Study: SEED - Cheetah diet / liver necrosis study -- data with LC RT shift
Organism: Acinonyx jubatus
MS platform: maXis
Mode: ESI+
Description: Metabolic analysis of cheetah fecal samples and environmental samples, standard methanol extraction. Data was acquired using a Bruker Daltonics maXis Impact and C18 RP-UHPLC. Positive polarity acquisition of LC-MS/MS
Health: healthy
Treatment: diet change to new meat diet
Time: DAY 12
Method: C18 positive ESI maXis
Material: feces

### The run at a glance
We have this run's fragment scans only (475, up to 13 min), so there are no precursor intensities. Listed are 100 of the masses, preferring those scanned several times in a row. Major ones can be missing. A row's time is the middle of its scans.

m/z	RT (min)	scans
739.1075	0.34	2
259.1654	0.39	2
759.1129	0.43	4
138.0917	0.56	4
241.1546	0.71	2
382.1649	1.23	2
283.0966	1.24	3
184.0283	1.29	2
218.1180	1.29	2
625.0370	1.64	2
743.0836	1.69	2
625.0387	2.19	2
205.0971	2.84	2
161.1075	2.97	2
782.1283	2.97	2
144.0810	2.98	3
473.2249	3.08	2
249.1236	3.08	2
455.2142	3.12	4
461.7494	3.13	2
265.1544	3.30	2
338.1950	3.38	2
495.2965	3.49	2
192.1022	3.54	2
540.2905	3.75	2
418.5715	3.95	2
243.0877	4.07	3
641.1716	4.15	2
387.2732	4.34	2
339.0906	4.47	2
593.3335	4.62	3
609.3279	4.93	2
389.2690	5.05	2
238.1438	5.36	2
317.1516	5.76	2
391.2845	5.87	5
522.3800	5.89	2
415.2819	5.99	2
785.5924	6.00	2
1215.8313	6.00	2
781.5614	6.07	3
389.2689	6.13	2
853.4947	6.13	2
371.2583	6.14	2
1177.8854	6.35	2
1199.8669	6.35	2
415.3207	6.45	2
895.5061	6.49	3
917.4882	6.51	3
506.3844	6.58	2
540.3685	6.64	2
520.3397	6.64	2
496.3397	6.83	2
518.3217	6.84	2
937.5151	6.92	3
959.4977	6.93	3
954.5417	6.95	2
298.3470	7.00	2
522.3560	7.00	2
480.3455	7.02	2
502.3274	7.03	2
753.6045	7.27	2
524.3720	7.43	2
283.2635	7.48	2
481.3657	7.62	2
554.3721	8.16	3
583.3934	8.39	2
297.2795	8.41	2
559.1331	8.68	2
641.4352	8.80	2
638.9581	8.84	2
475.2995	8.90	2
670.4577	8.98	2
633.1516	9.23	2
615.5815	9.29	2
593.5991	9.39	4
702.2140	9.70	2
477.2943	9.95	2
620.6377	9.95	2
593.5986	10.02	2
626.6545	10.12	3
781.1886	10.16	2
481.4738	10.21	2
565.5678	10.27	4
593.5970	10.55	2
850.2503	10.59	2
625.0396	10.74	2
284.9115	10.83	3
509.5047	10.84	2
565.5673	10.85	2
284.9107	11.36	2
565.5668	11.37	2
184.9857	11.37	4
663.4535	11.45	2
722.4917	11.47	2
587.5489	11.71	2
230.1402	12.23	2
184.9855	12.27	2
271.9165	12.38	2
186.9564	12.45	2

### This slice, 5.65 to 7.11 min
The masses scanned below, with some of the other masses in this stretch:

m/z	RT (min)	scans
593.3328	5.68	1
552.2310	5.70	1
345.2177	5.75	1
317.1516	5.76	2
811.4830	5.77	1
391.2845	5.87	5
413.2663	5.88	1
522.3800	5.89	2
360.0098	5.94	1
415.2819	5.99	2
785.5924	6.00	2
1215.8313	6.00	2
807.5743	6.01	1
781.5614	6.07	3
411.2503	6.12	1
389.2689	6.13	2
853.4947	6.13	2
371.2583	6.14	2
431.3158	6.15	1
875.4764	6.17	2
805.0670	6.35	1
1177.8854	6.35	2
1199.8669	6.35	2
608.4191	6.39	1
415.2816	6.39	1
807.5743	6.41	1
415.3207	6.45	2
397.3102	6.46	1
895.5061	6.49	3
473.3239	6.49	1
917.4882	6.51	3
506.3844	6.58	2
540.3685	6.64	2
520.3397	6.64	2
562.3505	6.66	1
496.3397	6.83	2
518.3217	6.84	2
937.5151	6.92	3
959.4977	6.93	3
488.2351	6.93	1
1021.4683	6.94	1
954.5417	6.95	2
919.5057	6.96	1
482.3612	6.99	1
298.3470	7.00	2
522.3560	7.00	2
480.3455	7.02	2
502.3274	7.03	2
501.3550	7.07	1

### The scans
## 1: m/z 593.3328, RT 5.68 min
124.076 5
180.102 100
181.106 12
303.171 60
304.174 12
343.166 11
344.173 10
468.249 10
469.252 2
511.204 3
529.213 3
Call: Tentatively Urobilinogen, CCC1=C(C)C(Cc2[nH]c(Cc3[nH]c(CC4NC(=O)C(C)=C4CC)c(C)c3CCC(=O)O)c(CCC(=O)O)c2C)NC1=O (C33H44N4O6, [M+H]+). Confidence 0.65. Likely class: Tetrapyrroles and derivatives.
Peak formulas, by exact mass:
124.076 = C7H10NO+
180.102 = C10H14NO2+
303.171 = C17H23N2O3+
343.166 = C19H23N2O4+
344.173 = C19H24N2O4+•
468.249 = C26H34N3O5+ (C7H11NO lost)
Ranked candidates for C33H44N4O6 [M+H]+:
Urobilinogen, CCC1=C(C)C(Cc2[nH]c(Cc3[nH]c(CC4NC(=O)C(C)=C4CC)c(C)c3CCC(=O)O)c(CCC(=O)O)c2C)NC1=O, p=65%
CCC1=C(C)C(Cc2[nH]c(Cc3[nH]c(CC4NC(=O)C(CC)=C4C)c(C)c3CCC(=O)O)c(CCC(=O)O)c2C)NC1=O, p=6%
none of these, p=29%

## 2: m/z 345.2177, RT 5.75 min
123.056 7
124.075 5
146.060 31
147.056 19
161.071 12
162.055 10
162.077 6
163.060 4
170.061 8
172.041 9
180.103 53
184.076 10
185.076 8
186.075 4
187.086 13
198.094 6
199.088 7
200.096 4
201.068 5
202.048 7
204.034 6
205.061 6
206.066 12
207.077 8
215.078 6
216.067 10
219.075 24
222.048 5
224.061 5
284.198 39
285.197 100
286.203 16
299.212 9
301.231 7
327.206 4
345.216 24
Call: Likely formula C20H28N2O3 ([M+H]+, ion C20H29N2O3+). This scan alone may not settle the call. Confidence 0.79.
Peak formulas, by exact mass:
123.056 = C6H7N2O+
124.075 = C7H10NO+
146.060 = C9H8NO+ (C11H21NO2 lost)
147.056 = C8H7N2O+ (C12H22O2 lost)
161.071 = C9H9N2O+ (C11H20O2 lost)
162.055 = C9H8NO2+ (C11H21NO lost)
170.061 = C11H8NO+ (C9H21NO2 lost)
180.103 = C10H14NO2+ (C10H15NO lost)
184.076 = C12H10NO+ (C8H19NO2 lost)
187.086 = C11H11N2O+ (C9H18O2 lost)
205.061 = C10H9N2O3+ (C10H20 lost)
207.077 = C10H11N2O3+ (C10H18 lost)
216.067 = C12H10NO3+ (C8H19N lost)
285.197 = C18H25N2O+ (C2H4O2 lost)
299.212 = C19H27N2O+ (CH2O2 lost)
327.206 = C20H27N2O2+ (H2O lost)
345.216 = precursor

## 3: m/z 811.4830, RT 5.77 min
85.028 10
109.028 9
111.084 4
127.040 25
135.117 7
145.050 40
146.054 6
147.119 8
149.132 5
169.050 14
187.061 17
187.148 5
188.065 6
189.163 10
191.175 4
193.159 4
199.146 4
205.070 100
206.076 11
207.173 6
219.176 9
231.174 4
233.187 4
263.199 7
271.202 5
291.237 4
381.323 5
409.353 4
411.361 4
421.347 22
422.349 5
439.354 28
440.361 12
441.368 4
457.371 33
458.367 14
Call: Ion formula C43H71O14+; adduct and structure open. This scan alone may not settle the call.

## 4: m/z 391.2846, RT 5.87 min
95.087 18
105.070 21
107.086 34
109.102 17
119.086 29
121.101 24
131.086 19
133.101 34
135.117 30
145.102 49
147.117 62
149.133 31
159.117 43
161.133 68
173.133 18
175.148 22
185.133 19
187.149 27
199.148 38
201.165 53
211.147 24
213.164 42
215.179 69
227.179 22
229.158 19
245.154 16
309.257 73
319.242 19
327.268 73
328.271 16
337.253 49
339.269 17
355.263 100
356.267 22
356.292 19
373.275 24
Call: 12-Ketolithocholic acid, C24H38O4, [M+H]+, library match (level 2). SMILES CC(CCC(=O)O)C1CCC2C3CCC4CC(O)CCC4(C)C3CC(=O)C12C. Belongs to Steroids and steroid derivatives.
Peak formulas, by exact mass:
105.070 = C8H9+
107.086 = C8H11+
109.102 = C8H13+
119.086 = C9H11+
121.101 = C9H13+
131.086 = C10H11+
133.101 = C10H13+
135.117 = C10H15+
145.102 = C11H13+
147.117 = C11H15+
149.133 = C11H17+
159.117 = C12H15+
161.133 = C12H17+
173.133 = C13H17+
175.148 = C13H19+
185.133 = C14H17+
187.149 = C14H19+
199.148 = C15H19+ (C9H20O4 lost)
201.165 = C15H21+ (C9H18O4 lost)
213.164 = C16H21+ (C8H18O4 lost)
215.179 = C16H23+ (C8H16O4 lost)
227.179 = C17H23+ (C7H16O4 lost)
245.154 = C16H21O2+ (C8H18O2 lost)
309.257 = C23H33+
319.242 = C24H31+
327.268 = C23H35O+ (CH2O2 + H2O lost)
337.253 = C24H33O+ (3 H2O lost)
355.263 = C24H35O2+ (2 H2O lost)
373.275 = C24H37O3+ (H2O lost)

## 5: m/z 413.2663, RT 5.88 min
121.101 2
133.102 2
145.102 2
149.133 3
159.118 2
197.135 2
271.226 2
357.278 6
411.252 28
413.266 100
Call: Comes out with scan 4, and the two masses fit one molecule, C24H38O4, as [M+H]+ there and [M+Na]+ here. That would make the ion C24H38NaO4+.

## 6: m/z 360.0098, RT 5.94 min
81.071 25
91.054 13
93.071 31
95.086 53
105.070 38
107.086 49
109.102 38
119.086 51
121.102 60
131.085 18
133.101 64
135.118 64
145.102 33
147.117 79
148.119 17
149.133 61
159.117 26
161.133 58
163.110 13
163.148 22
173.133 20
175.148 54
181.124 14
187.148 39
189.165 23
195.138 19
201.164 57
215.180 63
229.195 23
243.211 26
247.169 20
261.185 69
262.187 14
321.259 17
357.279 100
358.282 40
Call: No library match. No formula scored well. Low-mass fragments fit 159.117 C12H15+, 149.133 C11H17+, 147.117 C11H15+, 135.118 C10H15+, 133.101 C10H13+, 131.085 C10H11+, 121.102 C9H13+, 119.086 C9H11+, 109.102 C8H13+, 107.086 C8H11+, 105.070 C8H9+, 95.086 C7H11+, 93.071 C7H9+, 91.054 C7H7+, 81.071 C6H9+.

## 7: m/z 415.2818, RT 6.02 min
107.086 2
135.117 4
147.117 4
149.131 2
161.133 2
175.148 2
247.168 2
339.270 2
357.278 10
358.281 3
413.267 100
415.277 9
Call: Ion formula C24H40NaO4+; adduct and structure open.

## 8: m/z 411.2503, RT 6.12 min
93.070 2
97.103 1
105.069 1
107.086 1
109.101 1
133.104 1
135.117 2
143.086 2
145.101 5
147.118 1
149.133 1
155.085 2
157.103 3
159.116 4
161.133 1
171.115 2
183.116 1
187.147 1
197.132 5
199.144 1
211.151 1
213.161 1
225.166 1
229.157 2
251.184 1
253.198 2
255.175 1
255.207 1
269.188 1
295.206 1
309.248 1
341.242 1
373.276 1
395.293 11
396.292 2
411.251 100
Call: Ion formula probably C24H36NaO4+.

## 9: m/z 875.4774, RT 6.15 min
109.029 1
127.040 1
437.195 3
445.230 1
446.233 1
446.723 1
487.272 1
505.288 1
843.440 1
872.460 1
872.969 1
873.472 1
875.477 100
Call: Likely formula C45H72O15 ([M+Na]+, ion C45H72NaO15+). Another ion of the same compound would help confirm this. Confidence 0.87.
Peak formulas, by exact mass:
109.029 = C6H5O2+
127.040 = C6H7O3+
437.195 = C24H30NaO6+
445.230 = C18H37O12+
487.272 = C28H39O7+
505.288 = C21H45O13+
875.477 = precursor

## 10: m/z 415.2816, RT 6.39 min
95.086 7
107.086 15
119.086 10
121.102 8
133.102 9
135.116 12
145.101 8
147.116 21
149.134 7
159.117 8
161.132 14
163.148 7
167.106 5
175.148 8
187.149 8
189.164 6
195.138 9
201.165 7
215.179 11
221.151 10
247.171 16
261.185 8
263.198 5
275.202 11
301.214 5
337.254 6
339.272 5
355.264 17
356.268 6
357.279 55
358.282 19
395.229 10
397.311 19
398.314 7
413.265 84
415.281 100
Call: Ion formula C24H40NaO4+; adduct and structure open. Possibly formed in the source.

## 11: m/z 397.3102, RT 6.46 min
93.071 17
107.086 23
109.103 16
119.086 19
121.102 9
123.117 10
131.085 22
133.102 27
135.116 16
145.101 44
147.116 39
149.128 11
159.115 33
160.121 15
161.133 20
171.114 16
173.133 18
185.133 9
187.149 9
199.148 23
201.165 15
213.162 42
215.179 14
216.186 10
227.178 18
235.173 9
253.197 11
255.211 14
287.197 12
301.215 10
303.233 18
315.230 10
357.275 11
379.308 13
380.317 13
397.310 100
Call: Ion formula C27H41O2+; adduct and structure open. This scan alone may not settle the call.

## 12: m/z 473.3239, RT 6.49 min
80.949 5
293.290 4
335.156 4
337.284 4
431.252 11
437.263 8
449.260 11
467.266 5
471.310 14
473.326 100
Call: Ion formula probably C27H46NaO5+. This scan alone may not settle the call.

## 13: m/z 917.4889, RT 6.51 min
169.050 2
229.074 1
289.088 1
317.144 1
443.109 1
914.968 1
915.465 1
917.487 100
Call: Ion formula probably C47H74NaO16+. This scan alone may not settle the call.

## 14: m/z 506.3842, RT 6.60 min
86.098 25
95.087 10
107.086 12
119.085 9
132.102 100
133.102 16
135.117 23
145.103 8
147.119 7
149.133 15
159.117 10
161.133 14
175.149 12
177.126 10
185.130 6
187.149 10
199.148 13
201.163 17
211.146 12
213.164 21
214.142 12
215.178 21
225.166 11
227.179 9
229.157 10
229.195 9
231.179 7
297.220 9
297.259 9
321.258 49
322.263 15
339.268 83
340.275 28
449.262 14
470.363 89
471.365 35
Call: Likely leucinodeoxycholic acid, CC(C)CC(NC(=O)CCC(C)C1CCC2C3CCC4CC(O)CCC4(C)C3CC(O)C12C)C(=O)O or a close isomer (C30H51NO5, [M+H]+).

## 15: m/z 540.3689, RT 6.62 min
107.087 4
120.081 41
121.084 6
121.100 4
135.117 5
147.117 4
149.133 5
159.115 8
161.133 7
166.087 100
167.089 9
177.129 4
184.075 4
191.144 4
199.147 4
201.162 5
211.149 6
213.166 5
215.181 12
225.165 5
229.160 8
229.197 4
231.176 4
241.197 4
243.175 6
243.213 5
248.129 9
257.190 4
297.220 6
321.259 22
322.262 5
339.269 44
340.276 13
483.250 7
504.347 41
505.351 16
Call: Level 2: Phe-DCA | C33H49NO5 | [M+H]+ | CC(CCC(=O)NC(Cc1ccccc1)C(=O)O)C1CCC2C3CCC4CC(O)CCC4(C)C3CC(O)C12C The spectrum does not separate it from Phenylalanine conjugated chenodeoxycholic acid (CC(CCC(=O)NC(Cc1ccccc1)C(=O)O)C1CCC2C3C(O)CC4CC(O)CCC4(C)C3CCC12C).
Peak formulas, by exact mass:
107.087 = C8H11+
120.081 = C8H10N+
135.117 = C10H15+
147.117 = C11H15+
149.133 = C11H17+
161.133 = C12H17+
166.087 = C9H12NO2+
211.149 = C16H19+
215.181 = C16H23+
229.160 = C16H21O+
243.175 = C17H23O+
248.129 = C14H18NO3+
257.190 = C18H25O+
321.259 = C24H33+
339.269 = C24H35O+
340.276 = C24H36O+•
504.347 = C33H46NO3+ (2 H2O lost)

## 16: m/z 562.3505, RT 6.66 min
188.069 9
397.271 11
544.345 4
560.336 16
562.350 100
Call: Elutes with scan 15, and together they fit one molecule, C33H49NO5, as [M+H]+ there and [M+Na]+ here. So this ion is probably C33H49NNaO5+.

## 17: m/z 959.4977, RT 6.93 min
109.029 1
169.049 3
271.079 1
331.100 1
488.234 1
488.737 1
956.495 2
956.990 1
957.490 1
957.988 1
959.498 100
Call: Likely formula C49H76O17 ([M+Na]+, ion C49H76NaO17+). Confidence 0.82. Likely class: Prenol lipids. Another ion of the same compound would help confirm this.
Peak formulas, by exact mass:
109.029 = C6H5O2+
169.049 = C8H9O4+
271.079 = C10H16NaO7+
331.100 = C12H20NaO9+
959.498 = precursor

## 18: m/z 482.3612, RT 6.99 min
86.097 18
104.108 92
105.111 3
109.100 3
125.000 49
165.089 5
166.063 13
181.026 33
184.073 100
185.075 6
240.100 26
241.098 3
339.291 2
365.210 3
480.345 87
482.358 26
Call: Likely the lipid LPC O-16:0 (C24H52NO6P, [M+H]+). Confidence 0.74.
Peak formulas, by exact mass:
86.097 = C5H12N+
104.108 = C5H14NO+
125.000 = C2H6O4P+
166.063 = C5H13NO3P+
181.026 = C5H10O5P+
184.073 = C5H15NO4P+
240.100 = C8H19NO5P+
482.358 = precursor

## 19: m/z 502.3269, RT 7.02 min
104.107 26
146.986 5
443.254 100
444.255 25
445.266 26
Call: Likely formula C24H50NO6P ([M+Na]+, ion C24H50NNaO6P+). Confidence 0.99. Likely class: Glycerophospholipids.
Peak formulas, by exact mass:
104.107 = C5H14NO+
443.254 = C21H41NaO6P+ (C3H9N lost)

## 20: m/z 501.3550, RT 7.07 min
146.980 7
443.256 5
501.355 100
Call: Ion formula C29H50NaO5+; adduct and structure open. Another ion of the same compound would help confirm this.

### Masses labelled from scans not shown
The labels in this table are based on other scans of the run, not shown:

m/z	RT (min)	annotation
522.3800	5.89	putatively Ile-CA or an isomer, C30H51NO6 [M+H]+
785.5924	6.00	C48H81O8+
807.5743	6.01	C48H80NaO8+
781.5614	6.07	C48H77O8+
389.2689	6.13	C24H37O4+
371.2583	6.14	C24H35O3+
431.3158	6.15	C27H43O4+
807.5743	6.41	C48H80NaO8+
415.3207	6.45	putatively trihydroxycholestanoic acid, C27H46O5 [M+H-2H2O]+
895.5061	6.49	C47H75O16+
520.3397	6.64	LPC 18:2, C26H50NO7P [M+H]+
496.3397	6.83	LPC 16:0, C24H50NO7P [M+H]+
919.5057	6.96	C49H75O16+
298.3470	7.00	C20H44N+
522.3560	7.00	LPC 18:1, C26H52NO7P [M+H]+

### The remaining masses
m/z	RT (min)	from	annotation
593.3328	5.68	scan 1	tentatively Urobilinogen, C33H44N4O6 [M+H]+
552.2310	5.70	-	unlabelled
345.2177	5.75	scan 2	probably C20H28N2O3 [M+H]+
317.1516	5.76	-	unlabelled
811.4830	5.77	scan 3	probably C43H71O14+
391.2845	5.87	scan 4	putatively 12-Ketolithocholic acid, C24H38O4 [M+H]+
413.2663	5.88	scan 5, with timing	probably [M+Na]+ of the molecule that gives 391.2845 (putatively 12-Ketolithocholic acid)
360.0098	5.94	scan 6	unlabelled
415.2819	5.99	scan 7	probably C24H40NaO4+
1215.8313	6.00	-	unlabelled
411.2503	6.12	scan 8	tentatively C24H36NaO4+
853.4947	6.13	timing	probably [M+H]+ of the molecule that gives 875.4764 (C45H72O15)
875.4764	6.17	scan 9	probably C45H72O15 [M+Na]+
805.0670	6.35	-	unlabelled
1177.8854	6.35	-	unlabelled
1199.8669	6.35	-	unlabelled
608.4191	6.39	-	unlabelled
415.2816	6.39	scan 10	probably C24H40NaO4+
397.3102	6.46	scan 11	probably C27H41O2+
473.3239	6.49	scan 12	tentatively C27H46NaO5+
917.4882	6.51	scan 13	tentatively C47H74NaO16+
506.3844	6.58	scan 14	likely leucinodeoxycholic acid or an isomer, C30H51NO5 [M+H]+
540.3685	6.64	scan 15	putatively Phe-DCA or an isomer, C33H49NO5 [M+H]+
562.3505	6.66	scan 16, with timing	probably [M+Na]+ of the molecule that gives 540.3685 (putatively Phe-DCA or an isomer)
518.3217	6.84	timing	probably [M+Na]+ of the molecule that gives 496.3397 (LPC 16:0)
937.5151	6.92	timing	probably [M+H]+ of the molecule that gives 959.4977 (C49H76O17)
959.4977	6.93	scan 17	probably C49H76O17 [M+Na]+
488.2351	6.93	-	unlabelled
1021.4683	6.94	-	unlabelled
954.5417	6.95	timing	probably [M+NH4]+ of the molecule that gives 959.4977 (C49H76O17)
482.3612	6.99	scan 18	likely LPC O-16:0, C24H52NO6P [M+H]+
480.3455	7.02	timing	probably [M+H]+ of the molecule that gives 502.3274 (C24H50NO6P)
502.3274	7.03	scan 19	probably C24H50NO6P [M+Na]+
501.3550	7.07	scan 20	probably C29H50NaO5+

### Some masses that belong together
- At 5.87 min, 2 masses probably come from one molecule, putatively 12-Ketolithocholic acid (C24H38O4): 391.2845 [M+H]+ and 413.2663 [M+Na]+.
- At 6.17 min, 2 masses probably come from one molecule, C45H72O15: 875.4764 [M+Na]+ and 853.4947 [M+H]+.
- At 6.64 min, 2 masses probably come from one molecule, putatively Phe-DCA or an isomer (C33H49NO5): 540.3685 [M+H]+ and 562.3505 [M+Na]+.
- At 6.83 min, 2 masses probably come from one molecule, LPC 16:0 (C24H50NO7P): 496.3397 [M+H]+ and 518.3217 [M+Na]+.
- At 6.93 min, 3 masses probably come from one molecule, C49H76O17: 959.4977 [M+Na]+, 937.5151 [M+H]+ and 954.5417 [M+NH4]+.
- At 7.03 min, 2 masses probably come from one molecule, C24H50NO6P: 502.3274 [M+Na]+ and 480.3455 [M+H]+.